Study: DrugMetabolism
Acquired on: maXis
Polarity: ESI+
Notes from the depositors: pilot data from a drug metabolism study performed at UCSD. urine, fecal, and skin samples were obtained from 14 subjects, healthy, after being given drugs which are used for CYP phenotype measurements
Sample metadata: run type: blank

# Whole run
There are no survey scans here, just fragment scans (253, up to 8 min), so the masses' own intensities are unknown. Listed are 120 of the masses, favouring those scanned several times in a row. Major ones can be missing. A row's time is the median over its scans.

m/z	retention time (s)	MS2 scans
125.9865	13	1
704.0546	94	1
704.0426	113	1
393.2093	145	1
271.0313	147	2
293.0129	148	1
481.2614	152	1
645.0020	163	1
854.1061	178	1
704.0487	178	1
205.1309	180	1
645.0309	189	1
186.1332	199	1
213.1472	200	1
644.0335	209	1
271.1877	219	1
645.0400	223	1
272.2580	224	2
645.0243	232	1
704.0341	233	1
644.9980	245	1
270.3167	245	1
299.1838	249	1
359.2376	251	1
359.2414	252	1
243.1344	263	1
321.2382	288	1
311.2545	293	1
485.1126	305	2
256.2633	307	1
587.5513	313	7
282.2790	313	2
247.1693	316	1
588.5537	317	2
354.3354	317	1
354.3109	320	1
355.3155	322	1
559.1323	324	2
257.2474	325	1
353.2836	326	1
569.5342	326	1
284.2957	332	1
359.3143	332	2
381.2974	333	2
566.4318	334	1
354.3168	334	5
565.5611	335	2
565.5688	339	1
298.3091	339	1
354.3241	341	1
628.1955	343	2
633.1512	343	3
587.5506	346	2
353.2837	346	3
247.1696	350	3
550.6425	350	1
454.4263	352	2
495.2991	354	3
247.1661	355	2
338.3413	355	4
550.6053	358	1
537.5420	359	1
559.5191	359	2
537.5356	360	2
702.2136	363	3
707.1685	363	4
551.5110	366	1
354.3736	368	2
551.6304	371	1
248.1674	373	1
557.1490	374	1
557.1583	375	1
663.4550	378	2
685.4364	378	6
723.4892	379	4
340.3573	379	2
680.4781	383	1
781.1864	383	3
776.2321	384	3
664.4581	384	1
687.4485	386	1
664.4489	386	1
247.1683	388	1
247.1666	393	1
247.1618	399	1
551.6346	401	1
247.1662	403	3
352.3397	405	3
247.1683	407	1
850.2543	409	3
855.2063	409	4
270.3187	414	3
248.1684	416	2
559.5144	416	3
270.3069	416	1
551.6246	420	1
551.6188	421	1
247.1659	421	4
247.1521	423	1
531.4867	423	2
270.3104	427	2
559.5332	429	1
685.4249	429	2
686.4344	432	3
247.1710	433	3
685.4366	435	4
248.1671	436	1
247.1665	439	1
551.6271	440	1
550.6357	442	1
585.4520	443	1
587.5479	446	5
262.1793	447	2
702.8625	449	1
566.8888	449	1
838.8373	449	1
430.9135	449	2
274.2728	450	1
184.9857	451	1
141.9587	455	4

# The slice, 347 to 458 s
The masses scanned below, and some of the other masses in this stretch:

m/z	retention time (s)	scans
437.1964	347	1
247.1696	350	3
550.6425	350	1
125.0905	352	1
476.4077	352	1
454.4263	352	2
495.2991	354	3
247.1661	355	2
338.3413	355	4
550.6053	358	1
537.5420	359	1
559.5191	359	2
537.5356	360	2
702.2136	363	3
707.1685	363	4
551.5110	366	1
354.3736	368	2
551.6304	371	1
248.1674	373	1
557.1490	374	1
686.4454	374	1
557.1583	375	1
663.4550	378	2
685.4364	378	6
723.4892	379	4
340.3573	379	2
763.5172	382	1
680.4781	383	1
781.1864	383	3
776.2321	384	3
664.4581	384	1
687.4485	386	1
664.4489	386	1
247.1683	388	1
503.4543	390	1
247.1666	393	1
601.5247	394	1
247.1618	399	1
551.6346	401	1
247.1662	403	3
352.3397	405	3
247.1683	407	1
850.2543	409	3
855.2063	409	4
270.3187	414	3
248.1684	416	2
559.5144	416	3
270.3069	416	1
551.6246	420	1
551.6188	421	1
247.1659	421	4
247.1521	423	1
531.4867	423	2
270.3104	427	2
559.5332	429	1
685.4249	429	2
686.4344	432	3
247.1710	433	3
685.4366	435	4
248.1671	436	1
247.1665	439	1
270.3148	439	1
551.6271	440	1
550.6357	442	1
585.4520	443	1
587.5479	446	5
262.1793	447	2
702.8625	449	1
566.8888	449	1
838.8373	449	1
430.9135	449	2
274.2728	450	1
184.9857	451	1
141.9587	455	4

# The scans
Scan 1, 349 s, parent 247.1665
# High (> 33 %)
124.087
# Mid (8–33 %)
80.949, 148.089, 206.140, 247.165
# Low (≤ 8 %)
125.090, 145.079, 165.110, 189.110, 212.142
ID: Best ion formula, uncertain: C12H19N6+. A better scan would help confirm this.
Fragment ions:
- 124.087: C6H10N3+ loss of C6H9N3
- 206.140: C10H16N5+ loss of C2H3N
- 247.165: C12H19N6+ (precursor)

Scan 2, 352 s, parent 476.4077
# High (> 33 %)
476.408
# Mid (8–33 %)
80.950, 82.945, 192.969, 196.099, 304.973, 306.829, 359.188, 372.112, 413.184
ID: Composition C28H55NNaO3+; not identified further. Another ion of the same compound would help confirm this.

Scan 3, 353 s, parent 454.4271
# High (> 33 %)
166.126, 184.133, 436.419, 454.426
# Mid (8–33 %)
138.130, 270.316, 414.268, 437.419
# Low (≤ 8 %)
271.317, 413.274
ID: Best ion formula, uncertain: C28H56NO3+. A better scan would help confirm this.

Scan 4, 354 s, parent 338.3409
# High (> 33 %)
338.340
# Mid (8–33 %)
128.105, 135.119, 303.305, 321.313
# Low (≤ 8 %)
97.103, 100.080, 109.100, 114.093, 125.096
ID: Likely the lipid FA 22:1 amide (C22H43NO, [M+H]+).
Fragment ions:
- 109.100: C8H13+
- 125.096: C8H13O+
- 128.105: C7H14NO+
- 303.305: C22H39+ loss of H2O + NH3
- 321.313: C22H41O+ loss of NH3
- 338.340: C22H44NO+ (precursor)

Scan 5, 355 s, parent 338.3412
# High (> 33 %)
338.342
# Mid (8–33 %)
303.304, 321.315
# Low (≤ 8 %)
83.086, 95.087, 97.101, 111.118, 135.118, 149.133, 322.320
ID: C22H43NO, seen as [M+H]+: FA 22:1 amide. The chain is known only by its carbons and double bonds.
Fragment ions:
- 83.086: C6H11+
- 95.087: C7H11+
- 97.101: C7H13+
- 111.118: C8H15+
- 135.118: C10H15+
- 149.133: C11H17+
- 303.304: C22H39+ loss of H2O + NH3
- 321.315: C22H41O+ loss of NH3
- 338.342: C22H44NO+ (precursor)

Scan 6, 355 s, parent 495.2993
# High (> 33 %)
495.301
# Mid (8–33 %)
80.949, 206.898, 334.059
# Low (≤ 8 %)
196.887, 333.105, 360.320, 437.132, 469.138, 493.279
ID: Composition C29H45NaO3P+; not identified further. Another ion of the same compound would help confirm this.

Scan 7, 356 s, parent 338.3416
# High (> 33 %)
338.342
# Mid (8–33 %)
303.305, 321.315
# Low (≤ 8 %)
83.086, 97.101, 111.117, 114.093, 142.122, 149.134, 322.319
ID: Lipid FA 22:1 amide (C22H43NO, [M+H]+), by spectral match.
Fragment ions:
- 83.086: C6H11+
- 97.101: C7H13+
- 111.117: C8H15+
- 142.122: C8H16NO+ loss of C14H28
- 303.305: C22H39+ loss of H2O + NH3
- 321.315: C22H41O+ loss of NH3
- 338.342: C22H44NO+ (precursor)

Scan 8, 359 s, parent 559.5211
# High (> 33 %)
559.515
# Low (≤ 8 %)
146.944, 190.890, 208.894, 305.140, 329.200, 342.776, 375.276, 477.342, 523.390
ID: Best ion formula, uncertain: C34H68N2NaO2+. Another ion of the same compound would help confirm this.

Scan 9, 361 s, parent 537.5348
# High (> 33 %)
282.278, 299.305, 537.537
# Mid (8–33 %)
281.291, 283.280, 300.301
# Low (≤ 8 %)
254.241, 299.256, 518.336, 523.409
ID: [M+H]+ of C34H68N2O2; a weak lead is N-[2-(hexadecanoylamino)ethyl]hexadecanamide, CCCCCCCCCCCCCCCC(=O)NCCNC(=O)CCCCCCCCCCCCCCC or something close to it. A better scan would help confirm this.
Fragment ions:
- 281.291: C18H37N2+
- 282.278: C18H36NO+
- 299.305: C18H39N2O+
- 537.537: C34H69N2O2+ (precursor)

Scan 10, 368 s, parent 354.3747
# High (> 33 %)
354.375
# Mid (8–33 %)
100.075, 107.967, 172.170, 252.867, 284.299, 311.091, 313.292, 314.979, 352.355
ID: Best ion formula, uncertain: C23H48NO+. A better scan would help confirm this.

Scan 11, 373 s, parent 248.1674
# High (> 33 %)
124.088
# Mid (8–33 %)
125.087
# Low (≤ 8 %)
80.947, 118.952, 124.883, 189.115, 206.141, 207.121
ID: Best ion formula, uncertain: C12H19N6+. The selected precursor is its M+1 isotope peak.

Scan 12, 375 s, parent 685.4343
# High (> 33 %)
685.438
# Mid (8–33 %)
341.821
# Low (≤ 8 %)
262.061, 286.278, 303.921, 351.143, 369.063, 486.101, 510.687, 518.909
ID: Composition C42H63NaO4P+; not identified further. Another ion of the same compound would help confirm this.

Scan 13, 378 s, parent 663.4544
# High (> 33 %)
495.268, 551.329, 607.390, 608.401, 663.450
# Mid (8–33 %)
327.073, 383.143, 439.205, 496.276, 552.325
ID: [M+H]+ of C42H63O4P. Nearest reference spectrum Tris(2,4-di-tert-butylphenyl)phosphate, CC(C)(C)c1ccc(OP(=O)(Oc2ccc(C(C)(C)C)cc2C(C)(C)C)Oc2ccc(C(C)(C)C)cc2C(C)(C)C)c(C(C)(C)C)c1; the fit is partial, so an isomer is as likely.
Fragment ions:
- 327.073: C18H16O4P+
- 383.143: C22H24O4P+
- 439.205: C26H32O4P+
- 495.268: C30H40O4P+ loss of C12H24
- 551.329: C34H48O4P+ loss of C8H16
- 607.390: C38H56O4P+ loss of C4H8
- 663.450: C42H64O4P+ (precursor)

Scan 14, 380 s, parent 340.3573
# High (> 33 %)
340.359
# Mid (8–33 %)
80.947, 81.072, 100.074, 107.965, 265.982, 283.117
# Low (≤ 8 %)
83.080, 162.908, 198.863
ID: Best ion formula, uncertain: C22H46NO+. A better scan would help confirm this.

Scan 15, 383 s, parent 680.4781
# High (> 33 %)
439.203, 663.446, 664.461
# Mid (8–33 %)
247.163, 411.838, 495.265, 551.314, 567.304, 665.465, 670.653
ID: Comes out with scan 13, and together they fit one molecule, C42H63O4P, as [M+H]+ there and [M+NH4]+ here. Likely Tris(2,4-di-tert-butylphenyl)phosphate, CC(C)(C)c1ccc(OP(=O)(Oc2ccc(C(C)(C)C)cc2C(C)(C)C)Oc2ccc(C(C)(C)C)cc2C(C)(C)C)c(C(C)(C)C)c1 (C42H63O4P, [M+NH4]+).

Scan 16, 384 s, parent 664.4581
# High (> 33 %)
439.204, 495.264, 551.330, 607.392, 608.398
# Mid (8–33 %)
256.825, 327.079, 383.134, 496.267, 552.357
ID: Best ion formula, uncertain: C42H64O4P+. The selected precursor is its M+1 isotope peak.

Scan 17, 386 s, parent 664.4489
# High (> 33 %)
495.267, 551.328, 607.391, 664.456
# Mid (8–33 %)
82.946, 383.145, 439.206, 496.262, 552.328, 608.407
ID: Best ion formula, uncertain: C42H64O4P+. The selected precursor is its M+1 isotope peak.

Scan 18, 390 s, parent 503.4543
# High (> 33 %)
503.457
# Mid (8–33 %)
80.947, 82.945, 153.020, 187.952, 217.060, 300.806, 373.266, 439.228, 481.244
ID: Composition C30H60N2NaO2+; not identified further. Another ion of the same compound would help confirm this.

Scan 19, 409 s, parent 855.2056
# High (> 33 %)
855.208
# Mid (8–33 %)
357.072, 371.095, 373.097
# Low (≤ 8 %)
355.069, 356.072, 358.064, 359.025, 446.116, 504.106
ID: Likely siloxane background ion. A better scan would help confirm this.

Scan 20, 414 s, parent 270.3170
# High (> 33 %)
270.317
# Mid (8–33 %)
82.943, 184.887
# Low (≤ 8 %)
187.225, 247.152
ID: Best ion formula, uncertain: C18H40N+. A better scan would help confirm this.

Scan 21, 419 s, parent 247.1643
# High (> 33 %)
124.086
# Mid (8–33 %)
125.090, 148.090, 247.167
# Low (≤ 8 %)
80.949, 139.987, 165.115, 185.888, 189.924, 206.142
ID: Best ion formula, uncertain: C12H19N6+. A better scan would help confirm this.
Fragment ions:
- 124.086: C6H10N3+ loss of C6H9N3
- 247.167: C12H19N6+ (precursor)

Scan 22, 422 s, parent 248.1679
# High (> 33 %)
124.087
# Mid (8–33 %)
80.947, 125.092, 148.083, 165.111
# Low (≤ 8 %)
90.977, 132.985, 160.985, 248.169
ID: Best ion formula, uncertain: C12H19N6+. The selected precursor is its M+1 isotope peak.

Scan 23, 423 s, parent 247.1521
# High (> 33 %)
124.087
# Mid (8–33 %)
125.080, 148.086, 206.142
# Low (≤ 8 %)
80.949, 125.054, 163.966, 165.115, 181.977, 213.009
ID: Tentative formulas, best first: C12H23O5+ 0.09.

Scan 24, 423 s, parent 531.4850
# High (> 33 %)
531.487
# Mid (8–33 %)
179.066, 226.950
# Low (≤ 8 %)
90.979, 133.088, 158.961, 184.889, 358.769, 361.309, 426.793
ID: Composition C32H64N2NaO2+; not identified further. Another ion of the same compound would help confirm this.

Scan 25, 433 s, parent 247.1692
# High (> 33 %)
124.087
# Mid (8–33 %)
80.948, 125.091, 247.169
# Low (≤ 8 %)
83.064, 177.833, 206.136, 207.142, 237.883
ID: Best ion formula, uncertain: C12H19N6+. A better scan would help confirm this.
Fragment ions:
- 124.087: C6H10N3+ loss of C6H9N3

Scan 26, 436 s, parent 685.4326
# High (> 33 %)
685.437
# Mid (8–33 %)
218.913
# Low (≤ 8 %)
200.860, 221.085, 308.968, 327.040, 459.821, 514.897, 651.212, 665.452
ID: Best ion formula, uncertain: C42H63NaO4P+. Another ion of the same compound would help confirm this.

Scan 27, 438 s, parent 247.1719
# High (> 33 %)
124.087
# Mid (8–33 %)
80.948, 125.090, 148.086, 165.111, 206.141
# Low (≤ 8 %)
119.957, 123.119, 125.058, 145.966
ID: Best ion formula, uncertain: C16H23O2+. A better scan would help confirm this.
Fragment ions:
- 125.058: C7H9O2+ loss of C9H14

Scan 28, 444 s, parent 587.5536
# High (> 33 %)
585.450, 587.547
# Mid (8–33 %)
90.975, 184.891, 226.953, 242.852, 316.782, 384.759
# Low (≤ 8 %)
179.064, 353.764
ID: Composition C36H72N2NaO2+; not identified further. Another ion of the same compound would help confirm this.

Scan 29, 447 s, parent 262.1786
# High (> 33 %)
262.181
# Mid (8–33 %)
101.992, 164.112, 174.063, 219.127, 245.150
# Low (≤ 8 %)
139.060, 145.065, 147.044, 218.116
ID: Best ion formula, uncertain: C16H24NO2+. A better scan would help confirm this.

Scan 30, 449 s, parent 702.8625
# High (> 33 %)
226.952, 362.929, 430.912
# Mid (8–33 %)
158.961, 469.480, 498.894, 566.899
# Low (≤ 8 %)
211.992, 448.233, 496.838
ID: Likely salt cluster ion.

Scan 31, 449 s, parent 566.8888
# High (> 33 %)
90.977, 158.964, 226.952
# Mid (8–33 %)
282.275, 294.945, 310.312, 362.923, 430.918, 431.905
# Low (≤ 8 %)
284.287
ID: Likely salt cluster ion.

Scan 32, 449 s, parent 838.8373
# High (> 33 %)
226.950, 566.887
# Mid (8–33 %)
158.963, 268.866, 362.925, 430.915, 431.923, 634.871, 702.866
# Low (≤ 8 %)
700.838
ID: Likely salt cluster ion. A better scan would help confirm this.

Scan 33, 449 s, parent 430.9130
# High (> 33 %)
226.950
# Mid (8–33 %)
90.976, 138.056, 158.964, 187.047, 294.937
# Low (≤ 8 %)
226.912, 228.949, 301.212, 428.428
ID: Likely salt cluster ion.

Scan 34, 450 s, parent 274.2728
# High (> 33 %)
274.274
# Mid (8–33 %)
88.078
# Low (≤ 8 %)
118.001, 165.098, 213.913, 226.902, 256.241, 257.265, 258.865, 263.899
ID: Best ion formula, uncertain: C16H36NO2+. A better scan would help confirm this.

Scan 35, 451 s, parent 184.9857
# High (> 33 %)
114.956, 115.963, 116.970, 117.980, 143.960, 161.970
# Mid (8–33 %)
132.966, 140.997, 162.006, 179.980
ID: Likely inorganic or metal-containing ion.

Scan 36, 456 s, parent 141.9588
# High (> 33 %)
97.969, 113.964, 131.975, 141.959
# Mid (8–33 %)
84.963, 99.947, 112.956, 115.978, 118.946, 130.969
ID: Likely inorganic or metal-containing ion.

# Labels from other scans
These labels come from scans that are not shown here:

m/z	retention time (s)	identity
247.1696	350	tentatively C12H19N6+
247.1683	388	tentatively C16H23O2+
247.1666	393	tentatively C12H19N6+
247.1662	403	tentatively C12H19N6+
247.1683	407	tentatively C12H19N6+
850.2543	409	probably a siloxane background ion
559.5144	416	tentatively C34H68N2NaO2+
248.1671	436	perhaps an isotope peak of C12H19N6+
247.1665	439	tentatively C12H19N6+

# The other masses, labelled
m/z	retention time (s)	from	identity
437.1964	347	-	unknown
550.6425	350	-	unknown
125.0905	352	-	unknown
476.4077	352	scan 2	probably C28H55NNaO3+
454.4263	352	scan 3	tentatively C28H56NO3+
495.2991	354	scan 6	probably C29H45NaO3P+
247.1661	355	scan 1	tentatively C12H19N6+
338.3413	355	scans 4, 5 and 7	likely FA 22:1 amide, C22H43NO [M+H]+, usually a lab contaminant
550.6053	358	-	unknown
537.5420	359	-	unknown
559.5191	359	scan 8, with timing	probably [M+Na]+ of the molecule that gives 537.5356 (tentatively N-[2-(hexadecanoylamino)ethyl]hexadecanamide or an isomer), usually a lab contaminant
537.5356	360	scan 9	tentatively N-[2-(hexadecanoylamino)ethyl]hexadecanamide or an isomer, C34H68N2O2 [M+H]+, usually a lab contaminant
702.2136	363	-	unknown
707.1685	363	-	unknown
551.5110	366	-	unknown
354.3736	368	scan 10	tentatively C23H48NO+
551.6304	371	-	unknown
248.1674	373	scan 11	perhaps an isotope peak of C12H19N6+
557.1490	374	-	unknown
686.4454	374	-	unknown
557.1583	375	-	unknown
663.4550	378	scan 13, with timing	probably [M+H]+ of the molecule that gives 680.4781 (likely Tris(2,4-di-tert-butylphenyl)phosphate), usually a lab contaminant
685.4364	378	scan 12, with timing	probably [M+Na]+ of the molecule that gives 680.4781 (likely Tris(2,4-di-tert-butylphenyl)phosphate), usually a lab contaminant
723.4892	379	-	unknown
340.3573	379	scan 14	tentatively C22H46NO+
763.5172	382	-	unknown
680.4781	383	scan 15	likely Tris(2,4-di-tert-butylphenyl)phosphate, C42H63O4P [M+NH4]+, usually a lab contaminant
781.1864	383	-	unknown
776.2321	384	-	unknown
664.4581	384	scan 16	perhaps an isotope peak of C42H64O4P+
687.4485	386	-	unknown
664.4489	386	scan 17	perhaps an isotope peak of C42H64O4P+
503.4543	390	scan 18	probably C30H60N2NaO2+
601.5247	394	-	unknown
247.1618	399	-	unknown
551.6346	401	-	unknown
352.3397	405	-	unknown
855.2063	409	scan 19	probably a siloxane background ion
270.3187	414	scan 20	tentatively C18H40N+
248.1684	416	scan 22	perhaps an isotope peak of C12H19N6+
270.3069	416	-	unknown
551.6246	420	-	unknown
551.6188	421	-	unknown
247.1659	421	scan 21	tentatively C12H19N6+
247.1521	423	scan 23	unknown
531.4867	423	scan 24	probably C32H64N2NaO2+
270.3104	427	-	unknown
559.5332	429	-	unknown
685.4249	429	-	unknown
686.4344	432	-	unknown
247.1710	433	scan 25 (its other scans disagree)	tentatively C12H19N6+
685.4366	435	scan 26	tentatively C42H63NaO4P+
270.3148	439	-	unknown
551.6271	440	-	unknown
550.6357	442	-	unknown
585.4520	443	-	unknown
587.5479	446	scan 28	probably C36H72N2NaO2+
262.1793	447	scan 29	tentatively C16H24NO2+
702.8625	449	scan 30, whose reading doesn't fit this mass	unknown
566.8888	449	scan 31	probably a salt cluster ion
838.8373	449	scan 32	probably a salt cluster ion
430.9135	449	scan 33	probably a salt cluster ion
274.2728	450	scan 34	tentatively C16H36NO2+
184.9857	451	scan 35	probably an inorganic or metal-containing ion
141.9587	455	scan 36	probably an inorganic or metal-containing ion

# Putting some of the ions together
- At 360 s, 2 masses probably come from one molecule, tentatively N-[2-(hexadecanoylamino)ethyl]hexadecanamide or an isomer (C34H68N2O2), usually a lab contaminant: 537.5356 [M+H]+ and 559.5191 [M+Na]+.
- At 383 s, 3 masses probably come from one molecule, likely Tris(2,4-di-tert-butylphenyl)phosphate (C42H63O4P), usually a lab contaminant: 680.4781 [M+NH4]+, 663.4550 [M+H]+ and 685.4364 [M+Na]+.